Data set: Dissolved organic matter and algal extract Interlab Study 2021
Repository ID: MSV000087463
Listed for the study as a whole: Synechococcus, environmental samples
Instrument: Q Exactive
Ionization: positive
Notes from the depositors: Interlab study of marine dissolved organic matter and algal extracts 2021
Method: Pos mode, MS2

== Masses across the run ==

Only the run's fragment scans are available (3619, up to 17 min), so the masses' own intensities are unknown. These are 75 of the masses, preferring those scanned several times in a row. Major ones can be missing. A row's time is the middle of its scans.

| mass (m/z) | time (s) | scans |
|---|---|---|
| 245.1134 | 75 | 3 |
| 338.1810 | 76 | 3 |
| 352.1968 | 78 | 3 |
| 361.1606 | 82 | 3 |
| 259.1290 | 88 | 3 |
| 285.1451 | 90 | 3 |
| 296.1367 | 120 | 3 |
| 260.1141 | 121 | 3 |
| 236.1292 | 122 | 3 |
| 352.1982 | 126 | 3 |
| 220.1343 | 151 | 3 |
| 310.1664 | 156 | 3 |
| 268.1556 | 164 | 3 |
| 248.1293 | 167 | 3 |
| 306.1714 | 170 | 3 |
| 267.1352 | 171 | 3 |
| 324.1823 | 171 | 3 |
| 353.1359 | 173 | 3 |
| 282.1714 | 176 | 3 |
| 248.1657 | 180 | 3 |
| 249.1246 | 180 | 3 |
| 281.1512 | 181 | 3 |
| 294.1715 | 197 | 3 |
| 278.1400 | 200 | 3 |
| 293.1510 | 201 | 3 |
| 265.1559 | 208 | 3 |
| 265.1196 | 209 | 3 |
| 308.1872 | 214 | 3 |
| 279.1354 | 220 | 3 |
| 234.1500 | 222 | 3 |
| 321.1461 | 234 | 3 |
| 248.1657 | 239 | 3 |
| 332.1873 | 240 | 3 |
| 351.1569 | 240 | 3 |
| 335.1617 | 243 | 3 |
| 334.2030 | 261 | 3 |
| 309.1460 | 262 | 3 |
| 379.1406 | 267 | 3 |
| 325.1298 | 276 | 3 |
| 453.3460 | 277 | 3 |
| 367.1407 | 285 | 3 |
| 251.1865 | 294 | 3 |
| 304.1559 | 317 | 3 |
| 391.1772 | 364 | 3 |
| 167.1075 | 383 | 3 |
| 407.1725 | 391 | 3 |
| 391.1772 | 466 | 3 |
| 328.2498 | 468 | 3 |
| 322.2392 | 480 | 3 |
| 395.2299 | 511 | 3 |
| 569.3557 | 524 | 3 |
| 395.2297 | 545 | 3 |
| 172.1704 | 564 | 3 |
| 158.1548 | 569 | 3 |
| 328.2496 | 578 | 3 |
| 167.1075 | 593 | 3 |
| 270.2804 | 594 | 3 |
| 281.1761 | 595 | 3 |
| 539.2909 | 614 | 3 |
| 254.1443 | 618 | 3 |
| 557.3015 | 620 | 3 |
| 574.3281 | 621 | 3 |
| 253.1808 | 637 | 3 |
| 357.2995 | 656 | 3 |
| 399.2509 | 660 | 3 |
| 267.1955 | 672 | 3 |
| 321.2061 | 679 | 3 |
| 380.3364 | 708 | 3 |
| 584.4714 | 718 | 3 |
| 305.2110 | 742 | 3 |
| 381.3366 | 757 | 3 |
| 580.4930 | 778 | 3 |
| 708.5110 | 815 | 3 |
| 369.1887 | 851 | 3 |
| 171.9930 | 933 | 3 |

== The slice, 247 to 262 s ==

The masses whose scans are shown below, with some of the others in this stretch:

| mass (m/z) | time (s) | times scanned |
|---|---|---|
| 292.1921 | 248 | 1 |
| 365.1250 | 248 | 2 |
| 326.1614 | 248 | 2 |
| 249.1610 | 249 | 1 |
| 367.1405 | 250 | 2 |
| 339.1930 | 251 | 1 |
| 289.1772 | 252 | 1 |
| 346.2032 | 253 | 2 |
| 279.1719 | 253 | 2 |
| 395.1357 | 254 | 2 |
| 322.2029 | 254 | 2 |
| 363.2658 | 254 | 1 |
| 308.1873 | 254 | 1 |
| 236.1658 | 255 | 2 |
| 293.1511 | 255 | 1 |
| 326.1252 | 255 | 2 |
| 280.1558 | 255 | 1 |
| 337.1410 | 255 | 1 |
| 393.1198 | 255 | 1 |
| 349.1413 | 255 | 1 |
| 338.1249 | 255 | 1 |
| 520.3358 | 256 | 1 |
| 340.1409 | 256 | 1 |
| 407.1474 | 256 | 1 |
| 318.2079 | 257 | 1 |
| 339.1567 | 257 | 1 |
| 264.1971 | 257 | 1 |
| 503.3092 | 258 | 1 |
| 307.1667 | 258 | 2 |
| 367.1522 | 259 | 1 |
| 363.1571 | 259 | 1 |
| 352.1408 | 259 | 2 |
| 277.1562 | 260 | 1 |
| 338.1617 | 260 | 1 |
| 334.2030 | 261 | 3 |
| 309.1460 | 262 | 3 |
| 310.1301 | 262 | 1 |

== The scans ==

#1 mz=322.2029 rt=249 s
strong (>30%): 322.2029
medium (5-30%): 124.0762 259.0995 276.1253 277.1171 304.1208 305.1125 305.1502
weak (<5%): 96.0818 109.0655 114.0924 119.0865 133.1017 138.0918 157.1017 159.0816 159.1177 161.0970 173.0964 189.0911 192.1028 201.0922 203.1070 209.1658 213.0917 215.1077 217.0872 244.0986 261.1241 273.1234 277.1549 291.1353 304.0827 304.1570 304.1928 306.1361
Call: Best ion formula, uncertain: C18H28NO4+.

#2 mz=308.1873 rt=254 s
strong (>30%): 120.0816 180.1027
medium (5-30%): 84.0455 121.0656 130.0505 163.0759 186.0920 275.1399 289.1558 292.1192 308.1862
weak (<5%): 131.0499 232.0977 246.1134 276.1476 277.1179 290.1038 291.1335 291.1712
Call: C17H26NO4+; most likely C17H25NO4 as [M+H]+. No structure assigned.
Assigned peaks: 308.1862 precursor; 246.1134 C14H16NO3+; 180.1027 C10H14NO2+; 163.0759 C10H11O2+; 131.0499 C9H7O+; 130.0505 C5H8NO3+; 121.0656 C8H9O+; 120.0816 C8H10N+; 84.0455 C4H6NO+

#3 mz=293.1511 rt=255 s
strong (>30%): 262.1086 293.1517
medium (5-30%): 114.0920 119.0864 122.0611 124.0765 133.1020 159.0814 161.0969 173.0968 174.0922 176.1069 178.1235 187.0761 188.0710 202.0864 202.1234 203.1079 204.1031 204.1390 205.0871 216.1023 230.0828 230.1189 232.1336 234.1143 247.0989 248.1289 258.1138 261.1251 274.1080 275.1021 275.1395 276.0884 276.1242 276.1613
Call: C15H21N2O4+; most likely C15H20N2O4 as [M+H]+. No structure assigned.
Assigned peaks: 293.1517 precursor; 276.1242 C15H18NO4+ (NH3 lost); 275.1395 C15H19N2O3+ (H2O lost); 262.1086 C14H16NO4+ (CH5N lost); 261.1251 C14H17N2O3+ (CH4O lost); 258.1138 C15H16NO3+ (H2O + NH3 lost); 248.1289 C14H18NO3+ (CH3NO lost); 247.0989 C14H15O4+ (CH6N2 lost); 234.1143 C13H16NO3+ (C2H5NO lost); 232.1336 C14H18NO2+ (CH3NO2 lost); 230.1189 C14H16NO2+ (CH5NO2 lost); 230.0828 C13H12NO3+; 216.1023 C13H14NO2+ (C2H7NO2 lost); 205.0871 C12H13O3+ (C3H8N2O lost); 204.1390 C13H18NO+ (C2H3NO3 lost); 204.1031 C12H14NO2+ (C3H7NO2 lost); 203.1079 C13H15O2+ (C2H6N2O2 lost); 202.1234 C13H16NO+ (C2H5NO3 lost); 188.0710 C11H10NO2+; 187.0761 C12H11O2+; 178.1235 C11H16NO+; 174.0922 C11H12NO+; 173.0968 C12H13O+; 161.0969 C11H13O+; 159.0814 C11H11O+; 124.0765 C7H10NO+; 122.0611 C7H8NO+; 119.0864 C9H11+; 114.0920 C6H12NO+
Ranked candidates for C15H20N2O4 [M+H]+: Epiderstatin, CC1CC(C)C(O)=NC1=CC(=O)CC1CC(=O)N=C(O)C1 14%; Bripiodionen, CC(C)C1OC(=C2C(=O)C(CC(N)=O)N=C2O)C=CC1C 10%; not listed 76%

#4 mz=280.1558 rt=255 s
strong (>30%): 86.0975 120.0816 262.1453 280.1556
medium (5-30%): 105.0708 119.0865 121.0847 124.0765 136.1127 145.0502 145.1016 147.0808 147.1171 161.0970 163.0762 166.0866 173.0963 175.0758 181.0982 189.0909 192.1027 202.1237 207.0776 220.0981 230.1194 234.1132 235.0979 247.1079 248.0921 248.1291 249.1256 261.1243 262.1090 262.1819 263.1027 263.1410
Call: Ion formula C15H22NO4+; adduct and structure open.
Assigned peaks: 280.1556 precursor; 262.1453 C15H20NO3+ (H2O lost); 248.1291 C14H18NO3+ (CH4O lost); 235.0979 C13H15O4+ (C2H7N lost); 234.1132 C13H16NO3+ (C2H6O lost); 230.1194 C14H16NO2+; 220.0981 C12H14NO3+ (C3H8O lost); 202.1237 C13H16NO+ (C2H6O3 lost); 192.1027 C11H14NO2+ (C4H8O2 lost); 175.0758 C11H11O2+; 173.0963 C12H13O+; 166.0866 C9H12NO2+; 163.0762 C10H11O2+; 161.0970 C11H13O+; 147.1171 C11H15+; 147.0808 C10H11O+; 145.1016 C11H13+; 145.0502 C6H9O4+; 136.1127 C9H14N+; 124.0765 C7H10NO+; 120.0816 C8H10N+; 119.0865 C9H11+; 105.0708 C8H9+; 86.0975 C5H12N+

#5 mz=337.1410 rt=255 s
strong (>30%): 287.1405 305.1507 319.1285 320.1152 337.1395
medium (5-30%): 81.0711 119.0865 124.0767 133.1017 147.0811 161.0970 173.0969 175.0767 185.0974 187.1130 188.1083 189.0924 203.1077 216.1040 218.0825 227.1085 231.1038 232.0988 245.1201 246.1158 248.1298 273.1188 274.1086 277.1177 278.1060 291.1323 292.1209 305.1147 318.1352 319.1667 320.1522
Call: Ion formula C16H21N2O6+; adduct and structure open. This scan alone may not settle the call.
Assigned peaks: 337.1395 precursor; 320.1152 C16H18NO6+ (NH3 lost); 305.1147 C15H17N2O5+ (CH4O lost); 292.1209 C15H18NO5+ (CH3NO lost); 274.1086 C15H16NO4+ (CH5NO2 lost); 248.1298 C14H18NO3+ (C2H3NO3 lost); 232.0988 C13H14NO3+; 231.1038 C14H15O3+; 227.1085 C15H15O2+; 218.0825 C12H12NO3+; 216.1040 C13H14NO2+; 203.1077 C13H15O2+; 189.0924 C12H13O2+; 188.1083 C12H14NO+; 187.1130 C13H15O+; 185.0974 C13H13O+; 175.0767 C11H11O2+; 173.0969 C12H13O+; 161.0970 C11H13O+; 147.0811 C10H11O+; 124.0767 C7H10NO+; 119.0865 C9H11+; 81.0711 C6H9+

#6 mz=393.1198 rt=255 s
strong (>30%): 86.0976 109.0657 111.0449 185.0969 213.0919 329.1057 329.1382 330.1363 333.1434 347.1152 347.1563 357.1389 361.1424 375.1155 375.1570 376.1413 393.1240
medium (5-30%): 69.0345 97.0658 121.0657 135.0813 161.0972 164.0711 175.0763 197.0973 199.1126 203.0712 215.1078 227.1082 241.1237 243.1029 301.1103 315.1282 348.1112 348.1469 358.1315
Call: Precursor loses CH2O2 to 347.1152. Small ions: 121.0657 C8H9O+, 111.0449 C6H7O2+, 109.0657 C7H9O+, 97.0658 C6H9O+, 86.0976 C5H12N+, 69.0345 C4H5O+. Often a marker: 86.0976 (leucine or isoleucine immonium); isomers are possible.

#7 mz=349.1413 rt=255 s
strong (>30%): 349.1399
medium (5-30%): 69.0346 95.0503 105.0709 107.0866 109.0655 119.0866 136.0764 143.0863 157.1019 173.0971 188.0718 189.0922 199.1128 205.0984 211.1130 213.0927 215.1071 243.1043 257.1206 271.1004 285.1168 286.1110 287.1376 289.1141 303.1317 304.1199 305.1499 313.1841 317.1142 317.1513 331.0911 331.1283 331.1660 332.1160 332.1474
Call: Best ion formula, uncertain: C17H21N2O6+. This ion alone may not settle the call.
Assigned peaks: 349.1399 precursor; 332.1160 C17H18NO6+ (NH3 lost); 317.1142 C16H17N2O5+ (CH4O lost); 305.1499 C16H21N2O4+ (CO2 lost); 304.1199 C16H18NO5+ (CH3NO lost); 243.1043 C15H15O3+; 215.1071 C14H15O2+; 213.0927 C14H13O2+; 211.1130 C15H15O+; 205.0984 C11H13N2O2+; 199.1128 C14H15O+; 189.0922 C12H13O2+; 188.0718 C11H10NO2+; 173.0971 C12H13O+; 157.1019 C12H13+; 143.0863 C11H11+; 136.0764 C8H10NO+; 119.0866 C9H11+; 109.0655 C7H9O+; 107.0866 C8H11+; 105.0709 C8H9+; 95.0503 C6H7O+; 69.0346 C4H5O+

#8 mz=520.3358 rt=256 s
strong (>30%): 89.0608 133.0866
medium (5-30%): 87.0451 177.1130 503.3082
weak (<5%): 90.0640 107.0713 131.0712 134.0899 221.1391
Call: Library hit: undecaethylene glycol; C22H46O12; [M+NH4]+; OCCOCCOCCOCCOCCOCCOCCOCCOCCOCCOCCO.
Assigned peaks: 503.3082 C22H47O12+ (NH3 lost); 221.1391 C10H21O5+ (piece *CCOCCOCCOCCOCCO); 177.1130 C8H17O4+ (piece *CCOCCOCCOCCO); 131.0712 C6H11O3+; 89.0608 C4H9O2+ (piece *CCOCCO); 87.0451 C4H7O2+

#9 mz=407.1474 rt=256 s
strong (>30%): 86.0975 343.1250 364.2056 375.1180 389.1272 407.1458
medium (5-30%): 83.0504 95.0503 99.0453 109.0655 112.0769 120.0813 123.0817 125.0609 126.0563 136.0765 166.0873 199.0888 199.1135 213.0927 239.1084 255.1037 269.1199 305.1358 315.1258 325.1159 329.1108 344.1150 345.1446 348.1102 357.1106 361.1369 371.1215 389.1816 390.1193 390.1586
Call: Small ions: 136.0765 C8H10NO+, 126.0563 C6H8NO2+, 125.0609 C7H9O2+, 120.0813 C8H10N+, 112.0769 C6H10NO+, 109.0655 C7H9O+, 99.0453 C5H7O2+, 95.0503 C6H7O+, 86.0975 C5H12N+, 83.0504 C5H7O+. Often a marker: 136.0765 (tyrosine immonium), 120.0813 (phenylalanine immonium), 86.0975 (leucine or isoleucine immonium); isomers are possible.

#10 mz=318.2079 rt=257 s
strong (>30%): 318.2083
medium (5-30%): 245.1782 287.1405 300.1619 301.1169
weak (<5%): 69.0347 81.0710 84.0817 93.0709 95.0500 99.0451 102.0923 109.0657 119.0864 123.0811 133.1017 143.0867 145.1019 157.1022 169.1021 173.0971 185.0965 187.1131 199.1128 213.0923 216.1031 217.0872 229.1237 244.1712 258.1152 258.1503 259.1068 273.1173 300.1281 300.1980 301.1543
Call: Ion formula C19H28NO3+; adduct and structure open.
Assigned peaks: 318.2083 precursor; 300.1980 C19H26NO2+ (H2O lost); 258.1503 C16H20NO2+ (C3H8O lost); 245.1782 C16H23NO+•; 244.1712 C16H22NO+ (C3H6O2 lost); 229.1237 C15H17O2+ (C4H11NO lost); 217.0872 C13H13O3+; 216.1031 C13H14NO2+; 199.1128 C14H15O+; 187.1131 C13H15O+; 185.0965 C13H13O+; 173.0971 C12H13O+; 169.1021 C13H13+; 157.1022 C12H13+; 145.1019 C11H13+; 143.0867 C11H11+; 119.0864 C9H11+; 109.0657 C7H9O+; 99.0451 C5H7O2+; 95.0500 C6H7O+; 93.0709 C7H9+; 81.0710 C6H9+; 69.0347 C4H5O+

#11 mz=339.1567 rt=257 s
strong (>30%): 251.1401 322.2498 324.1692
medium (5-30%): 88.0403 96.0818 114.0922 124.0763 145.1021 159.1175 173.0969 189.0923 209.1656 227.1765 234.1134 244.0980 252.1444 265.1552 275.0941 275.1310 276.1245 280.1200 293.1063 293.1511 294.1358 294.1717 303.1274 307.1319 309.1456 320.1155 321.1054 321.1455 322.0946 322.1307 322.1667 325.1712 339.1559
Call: Ion formula C16H23N2O6+; adduct and structure open. This scan alone may not settle the call.
Assigned peaks: 339.1559 precursor; 322.1307 C16H20NO6+ (NH3 lost); 321.1455 C16H21N2O5+ (H2O lost); 309.1456 C15H21N2O5+ (CH2O lost); 307.1319 C15H19N2O5+ (CH4O lost); 294.1358 C15H20NO5+ (CH3NO lost); 293.1511 C15H21N2O4+ (CH2O2 lost); 280.1200 C14H18NO5+ (C2H5NO lost); 276.1245 C15H18NO4+ (CH5NO2 lost); 275.0941 C15H15O5+; 265.1552 C14H21N2O3+ (C2H2O3 lost); 251.1401 C13H19N2O3+ (C3H4O3 lost); 244.0980 C14H14NO3+; 234.1134 C13H16NO3+; 209.1656 C12H21N2O+; 189.0923 C12H13O2+; 173.0969 C12H13O+; 159.1175 C12H15+; 145.1021 C11H13+; 124.0763 C7H10NO+; 114.0922 C6H12NO+; 96.0818 C6H10N+; 88.0403 C3H6NO2+

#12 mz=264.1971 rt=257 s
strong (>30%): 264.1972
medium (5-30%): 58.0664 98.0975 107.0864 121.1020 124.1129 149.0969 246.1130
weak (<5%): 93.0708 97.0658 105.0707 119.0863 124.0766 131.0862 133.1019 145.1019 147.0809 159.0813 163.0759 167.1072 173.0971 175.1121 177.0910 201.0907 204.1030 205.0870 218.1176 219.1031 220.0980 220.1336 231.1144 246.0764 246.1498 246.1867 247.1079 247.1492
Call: Ion formula C16H26NO2+; adduct and structure open.
Assigned peaks: 264.1972 precursor; 246.1867 C16H24NO+ (H2O lost); 220.1336 C13H18NO2+ (C3H8 lost); 175.1121 C12H15O+ (C4H11NO lost); 167.1072 C10H15O2+ (C6H11N lost); 163.0759 C10H11O2+; 149.0969 C10H13O+; 147.0809 C10H11O+; 145.1019 C11H13+; 131.0862 C10H11+; 124.1129 C8H14N+; 124.0766 C7H10NO+; 119.0863 C9H11+; 107.0864 C8H11+; 105.0707 C8H9+; 98.0975 C6H12N+; 97.0658 C6H9O+; 93.0708 C7H9+; 58.0664 C3H8N+

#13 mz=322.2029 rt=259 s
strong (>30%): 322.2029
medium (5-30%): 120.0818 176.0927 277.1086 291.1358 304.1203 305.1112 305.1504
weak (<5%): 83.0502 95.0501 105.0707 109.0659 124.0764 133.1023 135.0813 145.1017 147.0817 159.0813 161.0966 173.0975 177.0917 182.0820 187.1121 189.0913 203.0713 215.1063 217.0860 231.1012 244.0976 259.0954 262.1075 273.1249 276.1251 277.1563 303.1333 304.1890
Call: Best ion formula, uncertain: C18H28NO4+.

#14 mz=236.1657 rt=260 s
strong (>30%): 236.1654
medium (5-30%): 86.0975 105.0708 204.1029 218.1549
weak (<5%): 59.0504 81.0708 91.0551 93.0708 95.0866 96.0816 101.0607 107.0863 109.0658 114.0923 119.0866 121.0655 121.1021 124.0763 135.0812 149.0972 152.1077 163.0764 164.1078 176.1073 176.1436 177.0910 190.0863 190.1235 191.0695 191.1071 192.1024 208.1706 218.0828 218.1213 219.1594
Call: Ion formula C14H22NO2+; adduct and structure open.
Assigned peaks: 236.1654 precursor; 218.1549 C14H20NO+ (H2O lost); 208.1706 C13H22NO+ (CO lost); 192.1024 C11H14NO2+ (C3H8 lost); 191.1071 C12H15O2+ (C2H7N lost); 190.1235 C12H16NO+ (C2H6O lost); 176.1436 C12H18N+ (C2H4O2 lost); 176.1073 C11H14NO+ (C3H8O lost); 164.1078 C10H14NO+ (C4H8O lost); 163.0764 C10H11O2+ (C4H11N lost); 152.1077 C9H14NO+ (C5H8O lost); 149.0972 C10H13O+ (C4H9NO lost); 124.0763 C7H10NO+; 121.0655 C8H9O+; 119.0866 C9H11+; 114.0923 C6H12NO+; 109.0658 C7H9O+; 107.0863 C8H11+; 105.0708 C8H9+; 101.0607 C5H9O2+; 96.0816 C6H10N+; 95.0866 C7H11+; 93.0708 C7H9+; 91.0551 C7H7+; 86.0975 C5H12N+; 81.0708 C6H9+; 59.0504 C3H7O+

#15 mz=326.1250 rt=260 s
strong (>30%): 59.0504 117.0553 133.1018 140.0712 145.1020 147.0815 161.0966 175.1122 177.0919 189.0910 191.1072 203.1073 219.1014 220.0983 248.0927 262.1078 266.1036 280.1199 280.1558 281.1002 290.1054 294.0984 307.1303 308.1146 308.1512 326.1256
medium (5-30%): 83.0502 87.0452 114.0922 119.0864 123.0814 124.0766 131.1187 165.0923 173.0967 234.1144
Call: Ion formula C15H20NO7+; adduct and structure open.
Assigned peaks: 326.1256 precursor; 308.1146 C15H18NO6+ (H2O lost); 294.0984 C14H16NO6+ (CH4O lost); 290.1054 C15H16NO5+ (2 H2O lost); 280.1199 C14H18NO5+ (CH2O2 lost); 266.1036 C13H16NO5+ (C2H4O2 lost); 262.1078 C14H16NO4+ (CH2O2 + H2O lost); 248.0927 C13H14NO4+ (C2H6O3 lost); 234.1144 C13H16NO3+ (C2H4O4 lost); 220.0983 C12H14NO3+; 203.1073 C13H15O2+; 191.1072 C12H15O2+; 177.0919 C11H13O2+; 175.1122 C12H15O+; 173.0967 C12H13O+; 165.0923 C10H13O2+; 161.0966 C11H13O+; 147.0815 C10H11O+; 145.1020 C11H13+; 140.0712 C7H10NO2+; 124.0766 C7H10NO+; 119.0864 C9H11+; 117.0553 C5H9O3+; 114.0922 C6H12NO+; 87.0452 C4H7O2+; 83.0502 C5H7O+; 59.0504 C3H7O+

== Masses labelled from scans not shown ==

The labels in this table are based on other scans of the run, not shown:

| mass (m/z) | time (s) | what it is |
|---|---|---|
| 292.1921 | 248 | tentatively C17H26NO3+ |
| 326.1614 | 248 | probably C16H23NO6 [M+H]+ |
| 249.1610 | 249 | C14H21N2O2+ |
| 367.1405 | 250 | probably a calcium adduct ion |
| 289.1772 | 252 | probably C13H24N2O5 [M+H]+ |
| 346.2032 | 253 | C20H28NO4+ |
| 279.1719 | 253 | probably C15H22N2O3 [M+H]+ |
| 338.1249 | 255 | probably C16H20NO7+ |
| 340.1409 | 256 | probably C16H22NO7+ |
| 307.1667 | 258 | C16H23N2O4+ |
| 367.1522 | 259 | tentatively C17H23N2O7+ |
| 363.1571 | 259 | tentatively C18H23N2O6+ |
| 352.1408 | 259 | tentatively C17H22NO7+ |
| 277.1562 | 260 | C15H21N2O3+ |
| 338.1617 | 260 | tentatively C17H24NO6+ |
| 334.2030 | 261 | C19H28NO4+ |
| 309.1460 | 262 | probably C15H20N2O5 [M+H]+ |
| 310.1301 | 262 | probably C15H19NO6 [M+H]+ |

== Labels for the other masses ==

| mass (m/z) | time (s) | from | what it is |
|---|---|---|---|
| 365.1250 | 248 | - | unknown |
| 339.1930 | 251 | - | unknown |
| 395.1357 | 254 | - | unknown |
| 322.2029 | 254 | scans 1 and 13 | tentatively C18H28NO4+ |
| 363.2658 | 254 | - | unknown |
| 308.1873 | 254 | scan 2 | probably C17H25NO4 [M+H]+ |
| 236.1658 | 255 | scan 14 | C14H22NO2+ |
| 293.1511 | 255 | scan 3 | probably C15H20N2O4 [M+H]+ |
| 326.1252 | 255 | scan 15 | C15H20NO7+ |
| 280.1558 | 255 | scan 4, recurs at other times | C15H22NO4+ (perhaps background, or a peak's tail) |
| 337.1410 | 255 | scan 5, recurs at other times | probably C16H21N2O6+ (perhaps background, or a peak's tail) |
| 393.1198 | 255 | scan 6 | unknown |
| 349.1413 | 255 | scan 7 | tentatively C17H21N2O6+ |
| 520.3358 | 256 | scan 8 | putatively undecaethylene glycol, C22H46O12 [M+NH4]+, usually a lab contaminant |
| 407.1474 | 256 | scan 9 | unknown |
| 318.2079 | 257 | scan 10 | C19H28NO3+ |
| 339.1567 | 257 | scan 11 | probably C16H23N2O6+ |
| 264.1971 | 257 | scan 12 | C16H26NO2+ |
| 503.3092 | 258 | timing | probably [M+H]+ of the molecule that gives 520.3358 (putatively undecaethylene glycol), usually a lab contaminant |

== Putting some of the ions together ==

- At 256 s, 2 masses probably come from one molecule, putatively undecaethylene glycol (C22H46O12), usually a lab contaminant: 520.3358 [M+NH4]+ and 503.3092 [M+H]+.